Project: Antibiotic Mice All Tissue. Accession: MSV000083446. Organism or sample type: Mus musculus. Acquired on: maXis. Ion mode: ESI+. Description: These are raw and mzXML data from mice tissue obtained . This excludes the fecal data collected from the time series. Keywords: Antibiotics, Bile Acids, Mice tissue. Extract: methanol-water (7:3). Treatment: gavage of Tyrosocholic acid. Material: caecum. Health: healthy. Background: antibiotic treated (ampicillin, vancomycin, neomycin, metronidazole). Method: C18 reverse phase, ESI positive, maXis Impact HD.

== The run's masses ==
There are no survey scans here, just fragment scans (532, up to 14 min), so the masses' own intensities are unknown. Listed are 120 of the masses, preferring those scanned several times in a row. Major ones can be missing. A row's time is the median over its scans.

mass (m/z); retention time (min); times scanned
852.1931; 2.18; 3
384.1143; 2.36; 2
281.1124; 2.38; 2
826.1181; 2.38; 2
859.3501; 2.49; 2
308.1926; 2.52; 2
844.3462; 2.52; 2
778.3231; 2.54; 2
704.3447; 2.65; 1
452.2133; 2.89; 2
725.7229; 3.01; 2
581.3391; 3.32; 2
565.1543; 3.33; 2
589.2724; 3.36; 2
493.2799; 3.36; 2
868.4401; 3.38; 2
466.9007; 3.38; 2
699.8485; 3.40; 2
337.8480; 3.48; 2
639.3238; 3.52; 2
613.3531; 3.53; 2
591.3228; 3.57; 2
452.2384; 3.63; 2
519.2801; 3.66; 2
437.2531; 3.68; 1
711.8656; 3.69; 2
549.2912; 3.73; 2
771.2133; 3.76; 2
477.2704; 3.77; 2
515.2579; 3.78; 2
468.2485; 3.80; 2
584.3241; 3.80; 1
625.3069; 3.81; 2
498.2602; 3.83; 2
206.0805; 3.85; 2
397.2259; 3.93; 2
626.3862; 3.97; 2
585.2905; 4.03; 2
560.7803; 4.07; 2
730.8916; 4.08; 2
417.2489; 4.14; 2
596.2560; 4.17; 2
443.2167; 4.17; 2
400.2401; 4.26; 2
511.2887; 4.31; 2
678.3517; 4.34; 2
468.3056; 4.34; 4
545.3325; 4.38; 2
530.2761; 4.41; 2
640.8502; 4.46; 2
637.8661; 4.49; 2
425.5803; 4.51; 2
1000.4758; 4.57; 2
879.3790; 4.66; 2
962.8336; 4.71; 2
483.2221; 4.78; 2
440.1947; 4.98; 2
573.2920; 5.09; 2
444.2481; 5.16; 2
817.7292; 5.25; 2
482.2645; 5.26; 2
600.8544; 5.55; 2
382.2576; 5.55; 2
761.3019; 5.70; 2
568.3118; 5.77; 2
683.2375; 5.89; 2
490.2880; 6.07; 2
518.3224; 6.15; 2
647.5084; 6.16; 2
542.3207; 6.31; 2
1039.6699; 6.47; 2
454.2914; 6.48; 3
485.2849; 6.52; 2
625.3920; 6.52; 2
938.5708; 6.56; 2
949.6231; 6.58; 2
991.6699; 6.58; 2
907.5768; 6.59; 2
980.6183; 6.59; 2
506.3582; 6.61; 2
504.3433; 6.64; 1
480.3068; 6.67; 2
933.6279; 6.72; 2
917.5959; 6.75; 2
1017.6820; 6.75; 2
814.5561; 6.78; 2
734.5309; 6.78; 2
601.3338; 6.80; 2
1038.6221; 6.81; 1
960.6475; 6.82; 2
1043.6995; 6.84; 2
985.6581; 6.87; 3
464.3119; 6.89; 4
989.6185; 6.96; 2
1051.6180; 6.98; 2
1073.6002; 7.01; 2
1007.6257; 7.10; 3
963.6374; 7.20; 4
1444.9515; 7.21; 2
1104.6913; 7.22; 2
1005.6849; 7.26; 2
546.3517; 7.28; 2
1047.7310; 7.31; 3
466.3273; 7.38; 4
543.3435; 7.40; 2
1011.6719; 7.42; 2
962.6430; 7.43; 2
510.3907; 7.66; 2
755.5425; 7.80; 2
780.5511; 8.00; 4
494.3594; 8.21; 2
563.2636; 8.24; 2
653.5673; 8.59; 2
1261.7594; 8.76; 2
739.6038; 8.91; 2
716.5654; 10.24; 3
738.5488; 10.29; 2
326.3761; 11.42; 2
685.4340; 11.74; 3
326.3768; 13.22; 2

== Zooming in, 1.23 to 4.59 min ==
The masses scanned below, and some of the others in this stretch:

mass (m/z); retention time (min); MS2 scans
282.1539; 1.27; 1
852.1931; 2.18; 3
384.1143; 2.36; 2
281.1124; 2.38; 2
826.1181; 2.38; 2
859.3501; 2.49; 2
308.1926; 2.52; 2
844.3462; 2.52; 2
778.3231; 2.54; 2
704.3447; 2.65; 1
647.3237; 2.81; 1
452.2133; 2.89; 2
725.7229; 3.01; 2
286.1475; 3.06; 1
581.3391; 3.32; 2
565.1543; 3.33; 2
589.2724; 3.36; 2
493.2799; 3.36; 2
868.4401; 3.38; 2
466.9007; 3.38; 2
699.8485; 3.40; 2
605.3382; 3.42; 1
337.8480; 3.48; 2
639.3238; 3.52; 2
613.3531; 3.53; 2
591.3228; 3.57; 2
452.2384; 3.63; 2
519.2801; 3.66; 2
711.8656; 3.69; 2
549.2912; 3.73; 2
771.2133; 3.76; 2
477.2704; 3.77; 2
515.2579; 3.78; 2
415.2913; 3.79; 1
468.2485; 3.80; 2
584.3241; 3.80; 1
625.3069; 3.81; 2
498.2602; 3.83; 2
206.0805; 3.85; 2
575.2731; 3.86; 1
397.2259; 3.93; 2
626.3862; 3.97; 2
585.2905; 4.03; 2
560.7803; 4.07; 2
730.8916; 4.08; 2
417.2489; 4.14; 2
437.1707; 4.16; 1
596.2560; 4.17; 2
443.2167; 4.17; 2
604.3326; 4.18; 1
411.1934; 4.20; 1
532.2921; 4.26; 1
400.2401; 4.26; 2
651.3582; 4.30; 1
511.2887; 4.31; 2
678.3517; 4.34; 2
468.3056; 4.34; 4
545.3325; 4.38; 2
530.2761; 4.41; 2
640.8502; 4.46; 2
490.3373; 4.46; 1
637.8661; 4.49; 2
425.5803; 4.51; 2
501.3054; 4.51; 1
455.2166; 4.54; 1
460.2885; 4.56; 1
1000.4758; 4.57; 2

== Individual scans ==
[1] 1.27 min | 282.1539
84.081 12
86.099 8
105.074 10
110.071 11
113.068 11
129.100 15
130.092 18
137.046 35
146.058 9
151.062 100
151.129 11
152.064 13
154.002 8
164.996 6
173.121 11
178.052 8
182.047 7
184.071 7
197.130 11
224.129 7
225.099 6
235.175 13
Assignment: Fragments with one fitting formula: 84.081 C5H10N+. No confident formula. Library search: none.

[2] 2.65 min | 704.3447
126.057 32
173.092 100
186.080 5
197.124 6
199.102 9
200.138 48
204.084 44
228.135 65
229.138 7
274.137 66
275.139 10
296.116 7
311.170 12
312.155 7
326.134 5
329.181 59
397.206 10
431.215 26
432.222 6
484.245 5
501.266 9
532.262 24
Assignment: C29H50N7O13+; most likely C29H49N7O13 as [M+H]+. No structure assigned.
Fragment ions: m/z 173.092 C7H13N2O3+ | m/z 197.124 C5H17N4O4+ | m/z 199.102 C4H15N4O5+ | m/z 200.138 C9H18N3O2+ | m/z 274.137 C9H18N6O4+• | m/z 296.116 C20H14N3+ | m/z 431.215 C23H31N2O6+ | m/z 484.245 C26H34N3O6+ | m/z 501.266 C21H37N6O8+

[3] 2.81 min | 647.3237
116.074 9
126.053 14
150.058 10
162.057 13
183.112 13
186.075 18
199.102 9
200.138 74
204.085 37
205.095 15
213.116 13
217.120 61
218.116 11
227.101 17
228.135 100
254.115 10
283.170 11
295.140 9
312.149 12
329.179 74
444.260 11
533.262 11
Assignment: C27H47N6O12+; most likely C27H46N6O12 as [M+H]+. No structure assigned.
Candidates for C27H46N6O12 [M+H]+, with the chance of each: CC(=O)NC1C(NC(=O)CC(N)C(=O)NC(CC(C)C)C(=O)NC(C(=O)N2CCCC2C(=O)O)C(C)O)OC(CO)C(O)C1O (in silico), p=14% | not listed, p=86%
Fragment ions: m/z 126.053 C4H6N4O+• | m/z 183.112 C9H15N2O2+ | m/z 186.075 C8H12NO4+ | m/z 199.102 C4H15N4O5+ | m/z 200.138 C9H18N3O2+ | m/z 204.085 C8H14NO5+ | m/z 218.116 C13H16NO2+ | m/z 227.101 C8H13N5O3+• | m/z 228.135 C10H18N3O3+ | m/z 283.170 C19H23O2+ | m/z 329.179 C13H29O9+ | m/z 444.260 C22H38NO8+

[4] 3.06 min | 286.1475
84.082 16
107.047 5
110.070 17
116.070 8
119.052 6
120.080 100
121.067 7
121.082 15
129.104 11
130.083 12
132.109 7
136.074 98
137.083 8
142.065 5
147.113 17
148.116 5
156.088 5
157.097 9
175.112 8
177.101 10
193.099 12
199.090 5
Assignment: Fragments with one fitting formula: 147.113 C6H15N2O2+, 120.080 C8H10N+, 116.070 C5H10NO2+. No confident formula. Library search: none.

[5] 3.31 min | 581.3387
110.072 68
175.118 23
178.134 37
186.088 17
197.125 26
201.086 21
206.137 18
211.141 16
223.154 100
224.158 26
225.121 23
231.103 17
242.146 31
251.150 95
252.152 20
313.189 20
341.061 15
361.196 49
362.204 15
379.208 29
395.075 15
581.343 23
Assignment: C26H45N8O7+; most likely C26H44N8O7 as [M+H]+. No structure assigned.
Fragment ions: m/z 110.072 C5H8N3+ | m/z 175.118 C6H15N4O2+ | m/z 178.134 C10H16N3+ | m/z 201.086 C8H13N2O4+ | m/z 242.146 C6H20N5O5+ | m/z 251.150 C12H19N4O2+ | m/z 379.208 C17H27N6O4+ | m/z 581.343 C26H45N8O7+ (precursor)

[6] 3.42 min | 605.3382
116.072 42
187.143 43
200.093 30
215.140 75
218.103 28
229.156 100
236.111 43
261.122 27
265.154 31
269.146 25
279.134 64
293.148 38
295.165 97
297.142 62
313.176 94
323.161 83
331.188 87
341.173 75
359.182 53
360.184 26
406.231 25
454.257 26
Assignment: C27H49N4O11+; most likely C27H48N4O11 as [M+H]+. No structure assigned. Class: Carboxylic acids and derivatives.
Fragment ions: m/z 187.143 C9H19N2O2+ | m/z 200.093 C12H12N2O+• | m/z 218.103 C12H14N2O2+• | m/z 229.156 C14H19N3+• | m/z 236.111 C9H18NO6+ | m/z 261.122 C14H17N2O3+ | m/z 265.154 C14H21N2O3+ | m/z 279.134 C14H19N2O4+ | m/z 293.148 C15H21N2O4+ | m/z 295.165 C15H23N2O4+ | m/z 297.142 C14H21N2O5+ | m/z 313.176 C15H25N2O5+ | m/z 323.161 C19H21N3O2+• | m/z 454.257 C25H34N4O4+•

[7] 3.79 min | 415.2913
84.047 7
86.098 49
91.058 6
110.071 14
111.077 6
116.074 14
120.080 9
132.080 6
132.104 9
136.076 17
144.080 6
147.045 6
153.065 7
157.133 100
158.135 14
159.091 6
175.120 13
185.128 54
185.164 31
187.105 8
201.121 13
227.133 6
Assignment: C20H39N4O5+; most likely C20H38N4O5 as [M+H]+. No structure assigned. Class: Polypeptides.
Fragment ions: m/z 110.071 C5H8N3+ | m/z 120.080 C8H10N+ | m/z 132.080 C9H10N+ | m/z 144.080 C10H10N+ | m/z 153.065 C7H9N2O2+ | m/z 157.133 C8H17N2O+ | m/z 159.091 C10H11N2+ | m/z 185.128 C9H17N2O2+ | m/z 185.164 C10H21N2O+ | m/z 227.133 C6H19N4O5+

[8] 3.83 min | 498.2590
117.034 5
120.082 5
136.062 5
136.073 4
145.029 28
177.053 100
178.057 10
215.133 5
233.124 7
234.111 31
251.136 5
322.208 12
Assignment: C27H36N3O6+; most likely C27H35N3O6 as [M+H]+. No structure assigned.
Fragment ions: m/z 117.034 C8H5O+ | m/z 177.053 C10H9O3+ | m/z 234.111 C13H16NO3+

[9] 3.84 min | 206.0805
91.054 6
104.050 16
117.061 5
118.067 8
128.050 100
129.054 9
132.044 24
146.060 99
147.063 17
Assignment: The ion is C11H12NO3+. May be an in-source fragment.
Fragment ions: m/z 91.054 C7H7+ | m/z 104.050 C7H6N+ | m/z 128.050 C9H6N+ loss of C2H6O3 | m/z 132.044 C8H6NO+ loss of C3H6O2 | m/z 146.060 C9H8NO+ loss of C2H4O2

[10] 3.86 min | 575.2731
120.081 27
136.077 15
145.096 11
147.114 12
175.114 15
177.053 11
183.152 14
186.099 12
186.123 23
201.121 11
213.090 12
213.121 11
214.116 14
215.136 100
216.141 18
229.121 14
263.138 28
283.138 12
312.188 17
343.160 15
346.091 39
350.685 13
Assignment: Fragments with one fitting formula: 145.096 C6H13N2O2+, 120.081 C8H10N+. No confident formula. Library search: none.

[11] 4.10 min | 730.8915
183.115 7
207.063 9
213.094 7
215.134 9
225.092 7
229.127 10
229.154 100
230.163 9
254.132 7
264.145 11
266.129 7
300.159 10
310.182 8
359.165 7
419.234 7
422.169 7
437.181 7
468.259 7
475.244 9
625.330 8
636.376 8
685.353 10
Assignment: No confident formula. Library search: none.

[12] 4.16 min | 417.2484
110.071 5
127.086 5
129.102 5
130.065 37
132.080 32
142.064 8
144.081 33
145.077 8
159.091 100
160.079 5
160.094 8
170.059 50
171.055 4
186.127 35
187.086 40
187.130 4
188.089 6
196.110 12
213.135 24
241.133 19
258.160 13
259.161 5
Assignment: Tentatively CC(C)CC(NC(=O)C(NC(=O)C(N)Cc1c[nH]c2ccccc12)C(C)C)C(=O)O or a related isomer (C22H32N4O4, [M+H]+).
Candidates for C22H32N4O4 [M+H]+, with the chance of each: CC(C)CC(NC(=O)C(NC(=O)C(N)Cc1c[nH]c2ccccc12)C(C)C)C(=O)O, p=24% | CCC(C)C(NC(=O)C(NC(=O)C(N)Cc1c[nH]c2ccccc12)C(C)C)C(=O)O, p=7% | not listed, p=69%
Fragment ions: m/z 110.071 C5H8N3+ | m/z 127.086 C6H11N2O+ | m/z 129.102 C6H13N2O+ | m/z 130.065 C9H8N+ | m/z 132.080 C9H10N+ | m/z 144.081 C10H10N+ | m/z 159.091 C10H11N2+ | m/z 170.059 C11H8NO+ | m/z 171.055 C10H7N2O+ | m/z 186.127 C13H16N+ | m/z 187.086 C11H11N2O+ | m/z 241.133 C15H17N2O+ | m/z 258.160 C15H20N3O+

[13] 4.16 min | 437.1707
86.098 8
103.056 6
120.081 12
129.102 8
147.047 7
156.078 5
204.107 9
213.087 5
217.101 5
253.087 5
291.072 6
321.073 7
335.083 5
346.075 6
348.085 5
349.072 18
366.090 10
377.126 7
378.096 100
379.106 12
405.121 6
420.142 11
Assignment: Mass differences fit C3H9N to 378.096. Fragments with one fitting formula: 129.102 C6H13N2O+, 120.081 C8H10N+. No confident formula. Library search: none.

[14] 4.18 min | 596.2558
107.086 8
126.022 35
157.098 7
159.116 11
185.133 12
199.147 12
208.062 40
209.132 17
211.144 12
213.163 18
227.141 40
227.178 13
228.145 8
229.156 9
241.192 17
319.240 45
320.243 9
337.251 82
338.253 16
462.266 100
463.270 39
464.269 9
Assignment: Tentatively 3-Sulfocholyltaurine, CC(CCC(=O)NCCS(=O)(=O)O)C1CCC2C3C(O)CC4CC(OS(=O)(=O)O)CCC4(C)C3CC(O)C12C or a related isomer (C26H45NO10S2, [M+H]+). Class: Steroids and steroid derivatives.
Candidates for C26H45NO10S2 [M+H]+, with the chance of each: 3-Sulfocholyltaurine, CC(CCC(=O)NCCS(=O)(=O)O)C1CCC2C3C(O)CC4CC(OS(=O)(=O)O)CCC4(C)C3CC(O)C12C, p=40% | CC(CCC(=O)NCCS(=O)(=O)O)C1CCC2C3C(OS(=O)(=O)O)CC4CC(O)CCC4(C)C3CC(O)C12C, p=13% | CC(CCC(=O)NCCS(=O)(=O)O)C1CCC2C3C(OS(=O)(=O)O)C(O)C4CC(O)CCC4(C)C3CCC12C, p=6% | not listed, p=41%
Fragment ions: m/z 107.086 C8H11+ | m/z 126.022 C2H8NO3S+ | m/z 159.116 C12H15+ | m/z 199.147 C15H19+ | m/z 208.062 C7H14NO4S+ | m/z 209.132 C16H17+ | m/z 213.163 C16H21+ | m/z 227.141 C16H19O+ | m/z 227.178 C17H23+ | m/z 319.240 C24H31+ | m/z 337.251 C24H33O+ | m/z 462.266 C22H40NO9+

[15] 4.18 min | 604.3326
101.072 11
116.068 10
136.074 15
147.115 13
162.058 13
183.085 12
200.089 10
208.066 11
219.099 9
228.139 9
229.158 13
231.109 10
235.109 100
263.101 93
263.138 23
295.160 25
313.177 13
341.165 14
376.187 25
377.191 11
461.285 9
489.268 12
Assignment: C30H46N5O8+; most likely C30H45N5O8 as [M+H]+. No structure assigned. This scan alone may not settle the call.
Fragment ions: m/z 136.074 C6H8N4+• | m/z 183.085 C6H15O6+ | m/z 200.089 C7H12N4O3+• | m/z 229.158 C16H21O+ | m/z 235.109 C15H13N3+• | m/z 263.101 C13H15N2O4+ | m/z 263.138 C14H19N2O3+ | m/z 295.160 C10H23N4O6+ | m/z 313.177 C18H23N3O2+• | m/z 341.165 C11H25N4O8+ | m/z 461.285 C22H41N2O8+ | m/z 489.268 C25H37N4O6+

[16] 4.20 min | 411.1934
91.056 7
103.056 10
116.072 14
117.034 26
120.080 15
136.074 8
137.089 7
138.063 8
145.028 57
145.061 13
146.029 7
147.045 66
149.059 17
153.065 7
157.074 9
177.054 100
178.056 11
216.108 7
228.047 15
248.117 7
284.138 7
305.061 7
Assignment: Best ion formula, uncertain: C20H31N2O5S+. Class: Cinnamic acids and derivatives.
Fragment ions: m/z 91.056 C4H11S+ | m/z 117.034 C8H5O+ | m/z 120.080 C8H10N+ | m/z 145.028 C9H5O2+ | m/z 145.061 C5H9N2O3+ | m/z 149.059 C9H9O2+ | m/z 153.065 C7H9N2O2+ | m/z 177.054 C10H9O3+

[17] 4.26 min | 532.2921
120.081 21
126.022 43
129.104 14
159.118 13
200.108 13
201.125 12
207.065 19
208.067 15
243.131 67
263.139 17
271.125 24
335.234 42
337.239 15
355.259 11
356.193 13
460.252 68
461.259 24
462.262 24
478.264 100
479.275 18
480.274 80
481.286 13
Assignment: The ion is C26H46NO8S+. This scan alone may not settle the call.

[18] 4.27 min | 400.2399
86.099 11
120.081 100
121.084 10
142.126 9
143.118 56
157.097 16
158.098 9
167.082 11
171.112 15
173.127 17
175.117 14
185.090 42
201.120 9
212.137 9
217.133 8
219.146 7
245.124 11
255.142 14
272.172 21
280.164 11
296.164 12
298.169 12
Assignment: Fragments with one fitting formula: 157.097 C7H13N2O2+, 143.118 C7H15N2O+, 120.081 C8H10N+. No confident formula. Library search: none.

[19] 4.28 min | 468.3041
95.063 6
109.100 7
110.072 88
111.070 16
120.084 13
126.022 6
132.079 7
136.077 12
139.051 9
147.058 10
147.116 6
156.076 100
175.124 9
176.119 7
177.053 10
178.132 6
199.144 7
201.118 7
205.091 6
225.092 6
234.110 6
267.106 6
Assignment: Best ion formula, uncertain: C24H42N3O6+. This scan alone may not settle the call.
Fragment ions: m/z 109.100 C8H13+ | m/z 110.072 C5H8N3+ | m/z 147.116 C11H15+ | m/z 156.076 C6H10N3O2+ | m/z 177.053 C10H9O3+ | m/z 199.144 C10H19N2O2+ | m/z 234.110 C13H16NO3+

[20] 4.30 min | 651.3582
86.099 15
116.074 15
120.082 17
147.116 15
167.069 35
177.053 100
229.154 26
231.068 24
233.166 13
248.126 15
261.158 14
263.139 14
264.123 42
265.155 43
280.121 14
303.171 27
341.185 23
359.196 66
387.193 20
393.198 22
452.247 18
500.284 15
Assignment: C32H51N4O10+; most likely C32H50N4O10 as [M+H]+. No structure assigned. This scan alone may not settle the call.
Candidates for C32H50N4O10 [M+H]+, with the chance of each: CC(C)CC(NC(=O)C(Cc1ccccc1)NCC(=O)C(O)C(O)C(O)CO)C(=O)NC(CC(C)C)C(=O)N1CCCC1C(=O)O (in silico), p=14% | not listed, p=86%
Fragment ions: m/z 147.116 C11H15+ | m/z 167.069 C9H11O3+ | m/z 177.053 C10H9O3+ | m/z 229.154 C11H21N2O3+ | m/z 261.158 C15H21N2O2+ | m/z 263.139 C14H19N2O3+ | m/z 264.123 C14H18NO4+ | m/z 265.155 C14H21N2O3+ | m/z 280.121 C17H16N2O2+• | m/z 303.171 C20H21N3+• | m/z 341.185 C20H25N2O3+ | m/z 359.196 C20H27N2O4+ | m/z 393.198 C15H29N4O8+ | m/z 452.247 C20H38NO10+ | m/z 500.284 C25H42NO9+

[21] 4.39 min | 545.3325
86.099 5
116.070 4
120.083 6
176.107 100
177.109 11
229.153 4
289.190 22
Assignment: C29H45N4O6+; most likely C29H44N4O6 as [M+H]+. No structure assigned.
Fragment ions: m/z 116.070 C5H10NO2+ | m/z 176.107 C11H14NO+ | m/z 229.153 C11H21N2O3+ | m/z 289.190 C17H25N2O2+

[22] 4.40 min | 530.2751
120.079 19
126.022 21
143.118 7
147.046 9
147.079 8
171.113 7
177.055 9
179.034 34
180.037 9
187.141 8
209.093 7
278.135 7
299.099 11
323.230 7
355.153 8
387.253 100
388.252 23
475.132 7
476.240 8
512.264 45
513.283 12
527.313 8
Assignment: Best ion formula, uncertain: C26H44NO8S+. This scan alone may not settle the call.
Fragment ions: m/z 147.046 C6H11O2S+ | m/z 147.079 C10H11O+ | m/z 177.055 C10H9O3+ | m/z 179.034 C9H7O4+ | m/z 299.099 C13H17NO7+• | m/z 387.253 C24H35O4+ | m/z 388.252 C20H38NO4S+ | m/z 512.264 C26H42NO7S+ loss of H2O

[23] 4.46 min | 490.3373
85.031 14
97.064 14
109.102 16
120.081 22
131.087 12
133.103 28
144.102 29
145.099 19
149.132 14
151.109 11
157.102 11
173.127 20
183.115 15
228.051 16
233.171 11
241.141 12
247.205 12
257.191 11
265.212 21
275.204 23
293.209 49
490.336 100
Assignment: Fragments with one fitting formula: 149.132 C11H17+, 144.102 C7H14NO2+, 120.081 C8H10N+, 109.102 C8H13+. No confident formula. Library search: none.

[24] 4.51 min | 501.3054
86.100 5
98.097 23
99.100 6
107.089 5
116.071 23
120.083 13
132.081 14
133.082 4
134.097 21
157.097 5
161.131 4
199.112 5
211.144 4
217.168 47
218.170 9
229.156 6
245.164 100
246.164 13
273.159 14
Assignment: Fragments with one fitting formula: 134.097 C9H12N+, 116.071 C5H10NO2+. No confident formula. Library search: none.

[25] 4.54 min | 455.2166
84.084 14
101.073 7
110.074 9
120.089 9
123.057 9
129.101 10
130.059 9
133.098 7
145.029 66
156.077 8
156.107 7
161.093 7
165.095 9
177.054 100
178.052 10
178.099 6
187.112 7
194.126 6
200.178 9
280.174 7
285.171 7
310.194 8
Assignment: Best ion formula, uncertain: C25H31N2O6+.
Fragment ions: m/z 129.101 C6H13N2O+ | m/z 177.054 C10H9O3+

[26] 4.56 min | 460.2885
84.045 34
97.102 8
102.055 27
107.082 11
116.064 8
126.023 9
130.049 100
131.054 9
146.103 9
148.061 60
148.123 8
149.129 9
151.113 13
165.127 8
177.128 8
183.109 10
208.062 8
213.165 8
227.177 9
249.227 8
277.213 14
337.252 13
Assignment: C23H42NO8+; most likely C23H41NO8 as [M+H]+. No structure assigned. This scan alone may not settle the call.
Fragment ions: m/z 84.045 C4H6NO+ | m/z 102.055 C4H8NO2+ | m/z 130.049 C5H8NO3+ | m/z 165.127 C11H17O+ | m/z 177.128 C12H17O+

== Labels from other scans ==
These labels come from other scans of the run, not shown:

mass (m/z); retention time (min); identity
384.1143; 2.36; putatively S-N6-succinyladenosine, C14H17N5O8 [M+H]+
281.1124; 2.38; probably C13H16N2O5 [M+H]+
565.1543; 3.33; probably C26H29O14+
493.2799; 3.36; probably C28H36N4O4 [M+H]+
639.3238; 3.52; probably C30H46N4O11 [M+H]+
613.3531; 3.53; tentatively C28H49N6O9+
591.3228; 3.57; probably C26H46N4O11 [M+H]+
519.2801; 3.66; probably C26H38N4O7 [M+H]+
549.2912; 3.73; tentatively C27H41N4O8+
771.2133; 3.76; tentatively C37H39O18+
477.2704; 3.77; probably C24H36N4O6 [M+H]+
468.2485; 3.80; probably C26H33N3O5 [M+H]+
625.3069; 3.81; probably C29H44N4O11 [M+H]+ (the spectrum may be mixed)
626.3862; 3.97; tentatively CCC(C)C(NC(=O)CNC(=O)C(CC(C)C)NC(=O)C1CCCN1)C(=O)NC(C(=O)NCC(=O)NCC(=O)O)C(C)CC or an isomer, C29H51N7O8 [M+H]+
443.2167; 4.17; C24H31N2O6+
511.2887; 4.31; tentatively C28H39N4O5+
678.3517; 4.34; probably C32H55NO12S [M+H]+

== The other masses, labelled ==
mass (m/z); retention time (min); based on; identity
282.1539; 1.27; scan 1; unassigned
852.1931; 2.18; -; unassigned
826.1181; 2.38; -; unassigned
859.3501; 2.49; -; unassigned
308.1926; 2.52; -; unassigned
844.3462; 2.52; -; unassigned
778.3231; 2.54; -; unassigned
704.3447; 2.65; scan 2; probably C29H49N7O13 [M+H]+
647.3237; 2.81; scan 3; probably C27H46N6O12 [M+H]+
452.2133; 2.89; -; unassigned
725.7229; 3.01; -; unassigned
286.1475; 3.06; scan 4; unassigned
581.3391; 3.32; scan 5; probably C26H44N8O7 [M+H]+
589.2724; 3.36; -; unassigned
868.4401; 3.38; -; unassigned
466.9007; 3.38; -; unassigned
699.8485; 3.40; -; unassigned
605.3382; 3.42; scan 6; probably C27H48N4O11 [M+H]+
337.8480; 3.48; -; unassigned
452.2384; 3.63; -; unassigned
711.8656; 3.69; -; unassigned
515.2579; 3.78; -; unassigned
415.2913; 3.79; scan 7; probably C20H38N4O5 [M+H]+
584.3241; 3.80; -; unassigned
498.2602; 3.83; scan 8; probably C27H35N3O6 [M+H]+
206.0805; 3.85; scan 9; C11H12NO3+
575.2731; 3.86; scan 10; unassigned
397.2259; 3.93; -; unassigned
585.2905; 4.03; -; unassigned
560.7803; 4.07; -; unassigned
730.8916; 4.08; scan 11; unassigned
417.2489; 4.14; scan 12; tentatively CC(C)CC(NC(=O)C(NC(=O)C(N)Cc1c[nH]c2ccccc12)C(C)C)C(=O)O or an isomer, C22H32N4O4 [M+H]+
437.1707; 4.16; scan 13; unassigned
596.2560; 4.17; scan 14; tentatively 3-Sulfocholyltaurine or an isomer, C26H45NO10S2 [M+H]+
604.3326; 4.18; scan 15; probably C30H45N5O8 [M+H]+
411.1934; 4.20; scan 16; tentatively C20H31N2O5S+
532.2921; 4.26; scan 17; probably C26H46NO8S+
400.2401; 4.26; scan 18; unassigned
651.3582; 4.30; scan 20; probably C32H50N4O10 [M+H]+
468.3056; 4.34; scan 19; tentatively C24H42N3O6+
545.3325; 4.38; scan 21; probably C29H44N4O6 [M+H]+
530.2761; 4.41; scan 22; tentatively C26H44NO8S+
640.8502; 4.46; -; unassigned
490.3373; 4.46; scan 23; unassigned
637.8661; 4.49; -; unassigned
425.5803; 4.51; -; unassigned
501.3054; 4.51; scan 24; unassigned
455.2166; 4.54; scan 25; tentatively C25H31N2O6+
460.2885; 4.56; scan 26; probably C23H41NO8 [M+H]+
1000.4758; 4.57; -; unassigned